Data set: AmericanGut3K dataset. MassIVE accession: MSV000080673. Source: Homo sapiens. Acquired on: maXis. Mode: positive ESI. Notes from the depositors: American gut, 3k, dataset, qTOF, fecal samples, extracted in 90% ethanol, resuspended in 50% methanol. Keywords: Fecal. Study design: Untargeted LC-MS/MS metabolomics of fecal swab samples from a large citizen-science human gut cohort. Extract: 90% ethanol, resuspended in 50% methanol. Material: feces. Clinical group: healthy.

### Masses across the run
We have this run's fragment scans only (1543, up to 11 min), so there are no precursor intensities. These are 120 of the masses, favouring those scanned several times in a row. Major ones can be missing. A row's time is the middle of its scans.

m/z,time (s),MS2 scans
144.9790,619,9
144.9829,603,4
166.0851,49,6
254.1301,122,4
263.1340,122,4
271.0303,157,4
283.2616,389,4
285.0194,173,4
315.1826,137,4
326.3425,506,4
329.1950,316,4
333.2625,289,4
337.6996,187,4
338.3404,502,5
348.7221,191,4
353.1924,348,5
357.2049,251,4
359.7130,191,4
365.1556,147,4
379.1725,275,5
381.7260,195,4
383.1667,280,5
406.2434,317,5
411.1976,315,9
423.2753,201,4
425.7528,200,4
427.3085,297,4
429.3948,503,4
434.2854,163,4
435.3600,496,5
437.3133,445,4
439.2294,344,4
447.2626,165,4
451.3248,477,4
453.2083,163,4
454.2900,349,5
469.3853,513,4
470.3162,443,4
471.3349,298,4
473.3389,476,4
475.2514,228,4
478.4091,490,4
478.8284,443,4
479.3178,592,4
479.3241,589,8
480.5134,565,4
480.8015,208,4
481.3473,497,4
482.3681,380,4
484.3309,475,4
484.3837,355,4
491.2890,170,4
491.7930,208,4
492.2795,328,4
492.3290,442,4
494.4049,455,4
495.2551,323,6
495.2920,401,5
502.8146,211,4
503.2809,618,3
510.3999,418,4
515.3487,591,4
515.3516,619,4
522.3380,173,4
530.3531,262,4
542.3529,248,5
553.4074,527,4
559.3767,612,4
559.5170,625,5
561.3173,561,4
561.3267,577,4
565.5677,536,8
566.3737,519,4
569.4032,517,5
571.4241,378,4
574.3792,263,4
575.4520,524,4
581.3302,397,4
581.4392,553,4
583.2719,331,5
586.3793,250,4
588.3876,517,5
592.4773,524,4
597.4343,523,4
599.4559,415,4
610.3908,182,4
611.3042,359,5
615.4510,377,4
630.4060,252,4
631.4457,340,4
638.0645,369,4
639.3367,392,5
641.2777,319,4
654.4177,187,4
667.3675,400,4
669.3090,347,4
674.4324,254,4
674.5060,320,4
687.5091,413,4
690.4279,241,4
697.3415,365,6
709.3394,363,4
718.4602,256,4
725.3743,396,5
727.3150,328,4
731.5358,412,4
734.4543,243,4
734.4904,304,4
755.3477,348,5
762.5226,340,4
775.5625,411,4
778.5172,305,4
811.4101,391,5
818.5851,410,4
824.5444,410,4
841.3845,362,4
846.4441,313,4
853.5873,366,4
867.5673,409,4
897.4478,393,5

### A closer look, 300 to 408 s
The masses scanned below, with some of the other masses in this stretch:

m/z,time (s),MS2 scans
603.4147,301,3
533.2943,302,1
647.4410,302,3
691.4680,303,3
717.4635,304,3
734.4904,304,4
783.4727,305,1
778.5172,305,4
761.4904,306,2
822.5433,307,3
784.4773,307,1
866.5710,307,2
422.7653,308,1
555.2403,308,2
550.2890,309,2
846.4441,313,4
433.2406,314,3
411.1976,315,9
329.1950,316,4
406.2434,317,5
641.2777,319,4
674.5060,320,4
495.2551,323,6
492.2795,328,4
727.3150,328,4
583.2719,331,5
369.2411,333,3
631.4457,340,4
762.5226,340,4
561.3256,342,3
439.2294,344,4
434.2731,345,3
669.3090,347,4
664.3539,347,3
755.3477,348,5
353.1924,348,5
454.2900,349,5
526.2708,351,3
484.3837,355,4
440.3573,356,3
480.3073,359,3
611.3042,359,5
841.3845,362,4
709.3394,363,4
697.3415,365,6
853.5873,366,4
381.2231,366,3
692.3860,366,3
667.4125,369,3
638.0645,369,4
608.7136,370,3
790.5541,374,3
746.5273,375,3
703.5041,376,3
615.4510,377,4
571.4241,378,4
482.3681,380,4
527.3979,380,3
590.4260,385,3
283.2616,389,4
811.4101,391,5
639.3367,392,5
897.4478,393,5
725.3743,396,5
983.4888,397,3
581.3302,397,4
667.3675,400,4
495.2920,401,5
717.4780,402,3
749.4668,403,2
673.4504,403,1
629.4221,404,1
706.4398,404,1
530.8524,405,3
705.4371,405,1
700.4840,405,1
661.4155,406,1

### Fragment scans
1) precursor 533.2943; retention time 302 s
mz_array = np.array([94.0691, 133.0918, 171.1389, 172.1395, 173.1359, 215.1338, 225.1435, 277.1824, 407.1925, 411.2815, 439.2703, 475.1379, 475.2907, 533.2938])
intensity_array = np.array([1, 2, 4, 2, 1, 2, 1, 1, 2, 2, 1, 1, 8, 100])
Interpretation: Tentative composition C24H46NaO11+. This scan alone may not settle the call.

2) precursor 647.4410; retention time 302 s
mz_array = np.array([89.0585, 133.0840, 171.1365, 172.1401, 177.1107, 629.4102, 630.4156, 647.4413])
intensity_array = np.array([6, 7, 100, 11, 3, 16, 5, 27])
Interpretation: Fragments with one fitting formula: 89.0585 C4H9O2+. Candidate ion formulas, none certain: C40H59N2O5+, score 0.48.

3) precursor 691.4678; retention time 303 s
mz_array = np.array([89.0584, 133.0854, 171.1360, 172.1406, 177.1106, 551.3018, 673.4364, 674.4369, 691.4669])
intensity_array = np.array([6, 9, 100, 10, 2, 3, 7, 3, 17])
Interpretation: Tentative composition C32H68NO14+. The selected precursor is its M+1 isotope peak.

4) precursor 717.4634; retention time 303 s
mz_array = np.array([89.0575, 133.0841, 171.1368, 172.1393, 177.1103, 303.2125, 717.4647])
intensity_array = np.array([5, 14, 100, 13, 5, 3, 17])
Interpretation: Tentative composition C34H69O15+. This scan alone may not settle the call.
Fragment ions:
171.1368 = C10H19O2+
717.4647 = C34H69O15+ (precursor)
Chance of each structure for C34H68O15 [M+H]+:
CCCCC(CC)C(=O)OCCOCCOCCOCCOCCOCCOCCOCCOCCOCCOCCOCCOCCO 0.11
CCCCCCCC(=O)OCCOCCOCCOCCOCCOCCOCCOCCOCCOCCOCCOCCOCCO 0.10
something else 0.79

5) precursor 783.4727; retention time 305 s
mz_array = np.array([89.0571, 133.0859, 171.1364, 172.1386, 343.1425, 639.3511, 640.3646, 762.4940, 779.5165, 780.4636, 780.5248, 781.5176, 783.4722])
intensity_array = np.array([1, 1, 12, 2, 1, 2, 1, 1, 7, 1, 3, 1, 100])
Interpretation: Tentative composition C36H72NaO16+.

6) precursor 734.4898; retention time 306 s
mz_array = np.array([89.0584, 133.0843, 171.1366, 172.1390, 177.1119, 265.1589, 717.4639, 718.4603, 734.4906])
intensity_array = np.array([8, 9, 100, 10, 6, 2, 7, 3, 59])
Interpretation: Likely CCCCCCCC(=O)OCCOCCOCCOCCOCCOCCOCCOCCOCCOCCOCCOCCOCCO (C34H68O15, [M+NH4]+). Likely class: Fatty Acyls.
Fragment ions:
171.1366 = C10H19O2+
717.4639 = C34H69O15+ loss of NH3
734.4906 = C34H72NO15+ (precursor)
Chance of each structure for C34H68O15 [M+NH4]+:
CCCCCCCC(=O)OCCOCCOCCOCCOCCOCCOCCOCCOCCOCCOCCOCCOCCO 0.74
CCCCC(CC)C(=O)OCCOCCOCCOCCOCCOCCOCCOCCOCCOCCOCCOCCOCCO 0.04
something else 0.22

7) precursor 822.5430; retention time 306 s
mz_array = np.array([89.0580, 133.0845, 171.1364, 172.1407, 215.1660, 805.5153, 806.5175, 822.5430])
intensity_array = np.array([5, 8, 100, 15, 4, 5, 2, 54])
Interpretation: Tentative composition C38H80NO17+. Another ion of the same compound would help confirm this.

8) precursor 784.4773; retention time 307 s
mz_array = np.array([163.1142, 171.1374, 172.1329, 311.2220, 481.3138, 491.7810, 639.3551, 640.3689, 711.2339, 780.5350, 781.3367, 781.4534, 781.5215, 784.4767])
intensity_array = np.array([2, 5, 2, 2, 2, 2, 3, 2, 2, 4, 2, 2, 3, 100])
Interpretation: Tentative composition C36H72NaO16+. The selected precursor is its M+1 isotope peak.

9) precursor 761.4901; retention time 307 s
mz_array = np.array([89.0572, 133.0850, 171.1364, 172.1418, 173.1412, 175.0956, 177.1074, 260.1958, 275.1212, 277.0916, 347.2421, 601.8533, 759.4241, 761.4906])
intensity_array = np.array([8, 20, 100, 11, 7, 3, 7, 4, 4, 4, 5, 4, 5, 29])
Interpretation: Tentative composition C36H73O16+. This scan alone may not settle the call.

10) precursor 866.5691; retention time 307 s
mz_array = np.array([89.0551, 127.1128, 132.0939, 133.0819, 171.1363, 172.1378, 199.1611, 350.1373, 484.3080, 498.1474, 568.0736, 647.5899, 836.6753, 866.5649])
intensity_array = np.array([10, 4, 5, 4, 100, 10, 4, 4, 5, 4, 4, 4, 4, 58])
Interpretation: Tentative composition C40H84NO18+. This scan alone may not settle the call.

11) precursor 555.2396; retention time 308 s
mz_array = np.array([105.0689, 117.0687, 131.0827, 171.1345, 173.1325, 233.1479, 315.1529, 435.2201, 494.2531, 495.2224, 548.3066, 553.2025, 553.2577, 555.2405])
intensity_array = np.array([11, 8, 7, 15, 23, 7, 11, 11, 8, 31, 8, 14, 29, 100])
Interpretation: Tentative composition C25H40NaO12+. This scan alone may not settle the call.

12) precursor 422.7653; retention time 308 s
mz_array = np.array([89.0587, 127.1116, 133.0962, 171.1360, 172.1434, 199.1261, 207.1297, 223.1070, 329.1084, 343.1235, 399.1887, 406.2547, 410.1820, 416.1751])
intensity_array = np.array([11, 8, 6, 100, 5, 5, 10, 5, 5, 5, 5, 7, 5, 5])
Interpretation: Fragments with one fitting formula: 172.1434 C8H18N3O+, 133.0962 C5H13N2O2+, 89.0587 C4H9O2+.

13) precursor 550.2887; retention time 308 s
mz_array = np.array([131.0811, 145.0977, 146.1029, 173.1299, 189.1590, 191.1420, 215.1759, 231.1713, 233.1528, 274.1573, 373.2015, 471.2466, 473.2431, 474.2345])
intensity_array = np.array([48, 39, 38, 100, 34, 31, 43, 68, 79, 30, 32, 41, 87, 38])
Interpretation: Tentative composition C25H44NO12+. This scan alone may not settle the call. Some main peaks are unassigned, so the spectrum may be mixed.

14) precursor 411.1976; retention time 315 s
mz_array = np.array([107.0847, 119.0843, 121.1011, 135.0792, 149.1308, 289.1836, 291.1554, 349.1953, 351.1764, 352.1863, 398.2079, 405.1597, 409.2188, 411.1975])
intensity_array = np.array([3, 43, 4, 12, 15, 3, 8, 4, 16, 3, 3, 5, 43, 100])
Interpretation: Ion C19H32NaO8+, likely [M+Na]+ of C19H32O8; structure open.
Fragment ions:
107.0847 = C8H11+
119.0843 = C9H11+
121.1011 = C9H13+
135.0792 = C9H11O+
291.1554 = C15H24NaO4+ loss of C4H8O4
351.1764 = C17H28NaO6+ loss of C2H4O2
411.1975 = C19H32NaO8+ (precursor)

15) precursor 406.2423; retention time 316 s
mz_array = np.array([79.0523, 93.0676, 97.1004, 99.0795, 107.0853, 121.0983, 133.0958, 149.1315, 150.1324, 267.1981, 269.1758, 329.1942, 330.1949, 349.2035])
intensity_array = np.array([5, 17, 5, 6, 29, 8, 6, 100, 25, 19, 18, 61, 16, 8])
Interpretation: Elutes with scan 14, and together they fit one molecule, C19H32O8, as [M+Na]+ there and [M+NH4]+ here. That would make the ion C19H36NO8+.
Fragment ions:
97.1004 = C7H13+
99.0795 = C6H11O+
107.0853 = C8H11+
149.1315 = C11H17+
269.1758 = C15H25O4+ loss of C4H11NO4
329.1942 = C17H29O6+ loss of C2H7NO2

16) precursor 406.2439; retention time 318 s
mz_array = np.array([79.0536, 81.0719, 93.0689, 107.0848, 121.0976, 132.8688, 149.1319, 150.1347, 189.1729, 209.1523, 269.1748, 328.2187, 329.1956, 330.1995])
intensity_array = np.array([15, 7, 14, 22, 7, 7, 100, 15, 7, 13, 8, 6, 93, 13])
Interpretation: Comes out with scan 14, and together they fit one molecule, C19H32O8, as [M+Na]+ there and [M+NH4]+ here. The ion is then C19H36NO8+.
Fragment ions:
79.0536 = C6H7+
93.0689 = C7H9+
107.0848 = C8H11+
149.1319 = C11H17+
209.1523 = C13H21O2+ loss of C6H15NO6
269.1748 = C15H25O4+ loss of C4H11NO4
329.1956 = C17H29O6+ loss of C2H7NO2

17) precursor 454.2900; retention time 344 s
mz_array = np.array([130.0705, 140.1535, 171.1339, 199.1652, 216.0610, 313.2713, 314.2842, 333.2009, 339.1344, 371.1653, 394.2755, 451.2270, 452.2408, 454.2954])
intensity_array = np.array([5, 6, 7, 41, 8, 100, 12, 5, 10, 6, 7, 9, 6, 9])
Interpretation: [M+H]+ of LPE 16:0, C21H44NO7P (rule-based lipid annotation). Branching and the place of the chain on the backbone are not determined.
Fragment ions:
313.2713 = C19H37O3+ loss of C2H8NO4P
454.2954 = C21H45NO7P+ (precursor)

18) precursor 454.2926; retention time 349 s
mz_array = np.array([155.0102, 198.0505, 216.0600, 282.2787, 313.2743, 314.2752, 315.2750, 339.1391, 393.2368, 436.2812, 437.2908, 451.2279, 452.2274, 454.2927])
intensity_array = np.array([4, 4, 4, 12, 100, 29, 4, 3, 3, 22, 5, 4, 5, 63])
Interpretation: LPE 16:0, C21H44NO7P, [M+H]+; lysophosphatidylethanolamine by its class-specific fragments.
Fragment ions:
155.0102 = C3H8O5P+
282.2787 = C18H36NO+ loss of C3H9O6P
313.2743 = C19H37O3+ loss of C2H8NO4P
436.2812 = C21H43NO6P+ loss of H2O
454.2927 = C21H45NO7P+ (precursor)

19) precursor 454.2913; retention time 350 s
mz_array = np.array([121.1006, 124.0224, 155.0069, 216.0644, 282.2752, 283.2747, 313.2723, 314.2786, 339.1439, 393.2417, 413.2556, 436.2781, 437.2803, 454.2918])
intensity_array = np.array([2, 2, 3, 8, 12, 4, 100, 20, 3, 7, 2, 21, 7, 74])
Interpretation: lysophosphatidylethanolamine; LPE 16:0; C21H44NO7P; [M+H]+. Branching and the place of the chain on the backbone are not determined.
Fragment ions:
313.2723 = C19H37O3+ loss of C2H8NO4P
393.2417 = C19H38O6P+ loss of C2H7NO
454.2918 = C21H45NO7P+ (precursor)

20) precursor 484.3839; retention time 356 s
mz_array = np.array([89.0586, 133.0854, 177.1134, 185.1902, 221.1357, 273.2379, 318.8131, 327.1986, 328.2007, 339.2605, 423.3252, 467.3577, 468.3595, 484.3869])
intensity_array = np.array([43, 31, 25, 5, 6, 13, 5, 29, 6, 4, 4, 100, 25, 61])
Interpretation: Ion formula C24H54NO8+; adduct and structure open.
Fragment ions:
89.0586 = C4H9O2+
185.1902 = C12H25O+
327.1986 = C14H31O8+ loss of C10H23N
467.3577 = C24H51O8+ loss of NH3
484.3869 = C24H54NO8+ (precursor)

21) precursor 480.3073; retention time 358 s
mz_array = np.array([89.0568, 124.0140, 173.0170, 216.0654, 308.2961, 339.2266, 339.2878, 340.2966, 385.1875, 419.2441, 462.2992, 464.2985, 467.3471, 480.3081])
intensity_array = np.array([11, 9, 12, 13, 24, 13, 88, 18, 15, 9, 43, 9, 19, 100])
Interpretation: [M+H]+ of LPE 18:1, C23H46NO7P (rule-based lipid annotation). Double-bond position and branching are not determined.
Fragment ions:
308.2961 = C20H38NO+ loss of C3H9O6P
339.2266 = C16H36O5P+ loss of C7H11NO2
339.2878 = C21H39O3+ loss of C2H8NO4P
462.2992 = C23H45NO6P+ loss of H2O
480.3081 = C23H47NO7P+ (precursor)

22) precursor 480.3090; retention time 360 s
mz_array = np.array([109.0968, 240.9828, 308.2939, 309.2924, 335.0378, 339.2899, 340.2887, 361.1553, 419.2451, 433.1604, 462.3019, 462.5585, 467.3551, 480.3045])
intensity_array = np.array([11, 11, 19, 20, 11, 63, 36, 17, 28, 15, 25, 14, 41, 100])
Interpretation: Lipid: LPE 18:1 (C23H46NO7P, [M+H]+).
Fragment ions:
308.2939 = C20H38NO+ loss of C3H9O6P
339.2899 = C21H39O3+ loss of C2H8NO4P
480.3045 = C23H47NO7P+ (precursor)

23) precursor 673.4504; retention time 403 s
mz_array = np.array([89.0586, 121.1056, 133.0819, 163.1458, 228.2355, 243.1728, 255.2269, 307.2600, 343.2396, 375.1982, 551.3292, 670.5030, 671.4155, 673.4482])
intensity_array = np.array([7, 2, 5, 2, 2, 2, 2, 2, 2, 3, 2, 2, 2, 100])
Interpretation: Tentative composition C36H65O11+. This scan alone may not settle the call.

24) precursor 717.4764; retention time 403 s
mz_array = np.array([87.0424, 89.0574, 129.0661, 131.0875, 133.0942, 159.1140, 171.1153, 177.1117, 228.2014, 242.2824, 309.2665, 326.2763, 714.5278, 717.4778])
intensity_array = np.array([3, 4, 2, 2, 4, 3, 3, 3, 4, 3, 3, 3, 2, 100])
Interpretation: Tentative composition C38H69O12+. This scan alone may not settle the call.

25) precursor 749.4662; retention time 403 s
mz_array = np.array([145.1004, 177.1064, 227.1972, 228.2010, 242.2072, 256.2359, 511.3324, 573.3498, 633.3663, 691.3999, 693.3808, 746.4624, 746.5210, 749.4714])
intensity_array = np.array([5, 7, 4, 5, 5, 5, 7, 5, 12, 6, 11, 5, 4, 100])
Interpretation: Fragments with one fitting formula: 145.1004 C11H13+.

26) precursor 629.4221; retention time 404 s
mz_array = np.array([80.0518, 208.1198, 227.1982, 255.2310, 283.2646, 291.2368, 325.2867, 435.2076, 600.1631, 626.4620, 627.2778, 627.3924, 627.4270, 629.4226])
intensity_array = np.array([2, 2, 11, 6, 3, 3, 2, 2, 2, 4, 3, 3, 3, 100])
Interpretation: Tentative composition C34H61O10+. This scan alone may not settle the call.

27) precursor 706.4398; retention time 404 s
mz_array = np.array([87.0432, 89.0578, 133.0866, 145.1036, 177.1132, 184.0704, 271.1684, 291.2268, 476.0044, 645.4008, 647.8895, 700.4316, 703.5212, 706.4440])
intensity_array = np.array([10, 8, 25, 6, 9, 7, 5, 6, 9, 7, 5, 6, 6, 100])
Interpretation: Fragments with one fitting formula: 87.0432 C4H7O2+.

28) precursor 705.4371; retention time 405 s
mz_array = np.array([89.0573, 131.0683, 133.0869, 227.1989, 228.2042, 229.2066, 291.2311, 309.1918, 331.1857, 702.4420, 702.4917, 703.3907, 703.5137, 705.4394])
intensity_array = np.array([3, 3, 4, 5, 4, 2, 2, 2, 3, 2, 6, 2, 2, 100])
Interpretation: Tentative composition C36H65O13+. This scan alone may not settle the call.

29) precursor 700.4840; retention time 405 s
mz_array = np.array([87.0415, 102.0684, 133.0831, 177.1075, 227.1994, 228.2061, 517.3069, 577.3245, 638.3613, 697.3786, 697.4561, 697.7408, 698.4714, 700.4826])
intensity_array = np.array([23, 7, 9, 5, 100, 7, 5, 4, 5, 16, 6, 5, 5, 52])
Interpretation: Tentatively CCCCCCCCCCCC(=O)OCCOCCOCCOCCOCCOCCOCCOCCOCCOCCOC(C)=O or a related isomer (C34H66O13, [M+NH4]+). This scan alone may not settle the call.
Fragment ions:
227.1994 = C14H27O2+
700.4826 = C34H70NO13+ (precursor)

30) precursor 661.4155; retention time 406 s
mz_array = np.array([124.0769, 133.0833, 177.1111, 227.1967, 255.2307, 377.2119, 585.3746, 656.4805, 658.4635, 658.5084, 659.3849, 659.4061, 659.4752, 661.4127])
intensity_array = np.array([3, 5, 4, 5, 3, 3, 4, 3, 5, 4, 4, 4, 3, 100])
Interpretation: Tentative composition C34H61O12+. This scan alone may not settle the call.

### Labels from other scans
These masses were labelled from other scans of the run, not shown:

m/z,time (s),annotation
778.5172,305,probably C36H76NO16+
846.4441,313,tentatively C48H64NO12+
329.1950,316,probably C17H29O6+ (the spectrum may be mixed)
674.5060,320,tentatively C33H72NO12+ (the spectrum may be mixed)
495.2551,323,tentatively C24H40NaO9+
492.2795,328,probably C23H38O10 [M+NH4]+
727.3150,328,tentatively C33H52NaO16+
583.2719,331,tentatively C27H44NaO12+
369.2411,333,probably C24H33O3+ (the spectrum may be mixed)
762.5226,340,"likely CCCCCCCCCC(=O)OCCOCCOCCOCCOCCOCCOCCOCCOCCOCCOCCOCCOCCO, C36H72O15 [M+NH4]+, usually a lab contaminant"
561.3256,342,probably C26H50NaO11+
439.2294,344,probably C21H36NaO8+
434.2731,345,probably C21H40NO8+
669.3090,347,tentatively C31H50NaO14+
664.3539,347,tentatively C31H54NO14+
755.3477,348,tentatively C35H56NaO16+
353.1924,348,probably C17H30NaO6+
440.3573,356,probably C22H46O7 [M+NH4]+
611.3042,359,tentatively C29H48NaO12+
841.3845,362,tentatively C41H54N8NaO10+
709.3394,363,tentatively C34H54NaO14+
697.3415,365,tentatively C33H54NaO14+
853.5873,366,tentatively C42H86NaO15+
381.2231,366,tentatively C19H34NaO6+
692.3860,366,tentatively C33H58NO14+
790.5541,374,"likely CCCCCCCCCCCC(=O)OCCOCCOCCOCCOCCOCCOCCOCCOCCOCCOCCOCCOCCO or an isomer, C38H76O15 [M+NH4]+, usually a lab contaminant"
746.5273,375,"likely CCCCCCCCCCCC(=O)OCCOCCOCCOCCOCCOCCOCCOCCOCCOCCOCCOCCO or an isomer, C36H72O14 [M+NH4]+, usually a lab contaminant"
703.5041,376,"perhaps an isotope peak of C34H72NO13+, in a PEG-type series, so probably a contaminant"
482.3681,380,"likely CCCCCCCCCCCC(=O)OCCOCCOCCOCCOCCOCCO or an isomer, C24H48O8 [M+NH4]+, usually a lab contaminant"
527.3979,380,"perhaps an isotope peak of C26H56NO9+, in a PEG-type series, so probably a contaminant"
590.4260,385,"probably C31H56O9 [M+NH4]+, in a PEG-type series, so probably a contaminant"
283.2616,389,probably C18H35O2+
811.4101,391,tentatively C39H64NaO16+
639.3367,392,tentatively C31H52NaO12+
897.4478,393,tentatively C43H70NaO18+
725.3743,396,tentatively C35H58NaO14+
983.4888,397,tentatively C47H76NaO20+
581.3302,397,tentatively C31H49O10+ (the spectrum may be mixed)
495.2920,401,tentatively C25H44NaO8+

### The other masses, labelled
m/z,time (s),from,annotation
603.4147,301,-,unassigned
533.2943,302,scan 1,tentatively C24H46NaO11+
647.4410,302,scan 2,unassigned
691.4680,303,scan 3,perhaps an isotope peak of C32H68NO14+
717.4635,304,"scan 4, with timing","probably [M+H]+ of the molecule that gives 734.4904 (C34H68O15), usually a lab contaminant"
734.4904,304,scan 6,"likely CCCCCCCC(=O)OCCOCCOCCOCCOCCOCCOCCOCCOCCOCCOCCOCCOCCO, C34H68O15 [M+NH4]+, usually a lab contaminant"
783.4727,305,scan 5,tentatively C36H72NaO16+
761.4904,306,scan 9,tentatively C36H73O16+
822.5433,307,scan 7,tentatively C38H80NO17+
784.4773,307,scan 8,perhaps an isotope peak of C36H72NaO16+
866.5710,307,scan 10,tentatively C40H84NO18+
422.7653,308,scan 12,unassigned
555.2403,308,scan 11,tentatively C25H40NaO12+
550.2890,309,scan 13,tentatively C25H44NO12+ (the spectrum may be mixed)
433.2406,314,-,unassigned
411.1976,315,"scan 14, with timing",probably [M+Na]+ of the molecule that gives 406.2434 (C19H32O8)
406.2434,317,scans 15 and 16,probably C19H32O8 [M+NH4]+
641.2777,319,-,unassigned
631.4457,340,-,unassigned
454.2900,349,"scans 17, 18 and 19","LPE 16:0, C21H44NO7P [M+H]+"
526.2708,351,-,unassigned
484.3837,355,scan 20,C24H54NO8+
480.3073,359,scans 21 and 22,"LPE 18:1, C23H46NO7P [M+H]+"
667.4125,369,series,"probably an ethoxylated polymer, one of a series with steps of C2H4O"
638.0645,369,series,"probably an ethoxylated polymer, one of a series with steps of C2H4O"
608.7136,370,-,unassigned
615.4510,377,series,"probably an ethoxylated polymer, one of a series with steps of C2H4O"
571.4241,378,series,"probably an ethoxylated polymer, one of a series with steps of C2H4O"
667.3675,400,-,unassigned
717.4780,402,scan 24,"tentatively C38H69O12+, in a PEG-type series, so probably a contaminant"
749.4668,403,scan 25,unassigned
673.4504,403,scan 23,"tentatively C36H65O11+, in a PEG-type series, so probably a contaminant"
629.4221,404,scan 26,"tentatively C34H61O10+, in a PEG-type series, so probably a contaminant"
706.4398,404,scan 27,unassigned
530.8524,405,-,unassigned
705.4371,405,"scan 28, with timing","tentatively C36H65O13+, though it may just be [M+Na]+ of the molecule that gives 700.4840 (C34H66O13), usually a lab contaminant"
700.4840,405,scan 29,"tentatively CCCCCCCCCCCC(=O)OCCOCCOCCOCCOCCOCCOCCOCCOCCOCCOC(C)=O or an isomer, C34H66O13 [M+NH4]+, usually a lab contaminant"
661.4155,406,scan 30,tentatively C34H61O12+

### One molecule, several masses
- At 304 s, 2 masses probably come from one molecule, likely CCCCCCCC(=O)OCCOCCOCCOCCOCCOCCOCCOCCOCCOCCOCCOCCOCCO (C34H68O15), usually a lab contaminant: 734.4904 [M+NH4]+ and 717.4635 [M+H]+.
- At 317 s, 2 masses probably come from one molecule, C19H32O8: 406.2434 [M+NH4]+ and 411.1976 [M+Na]+.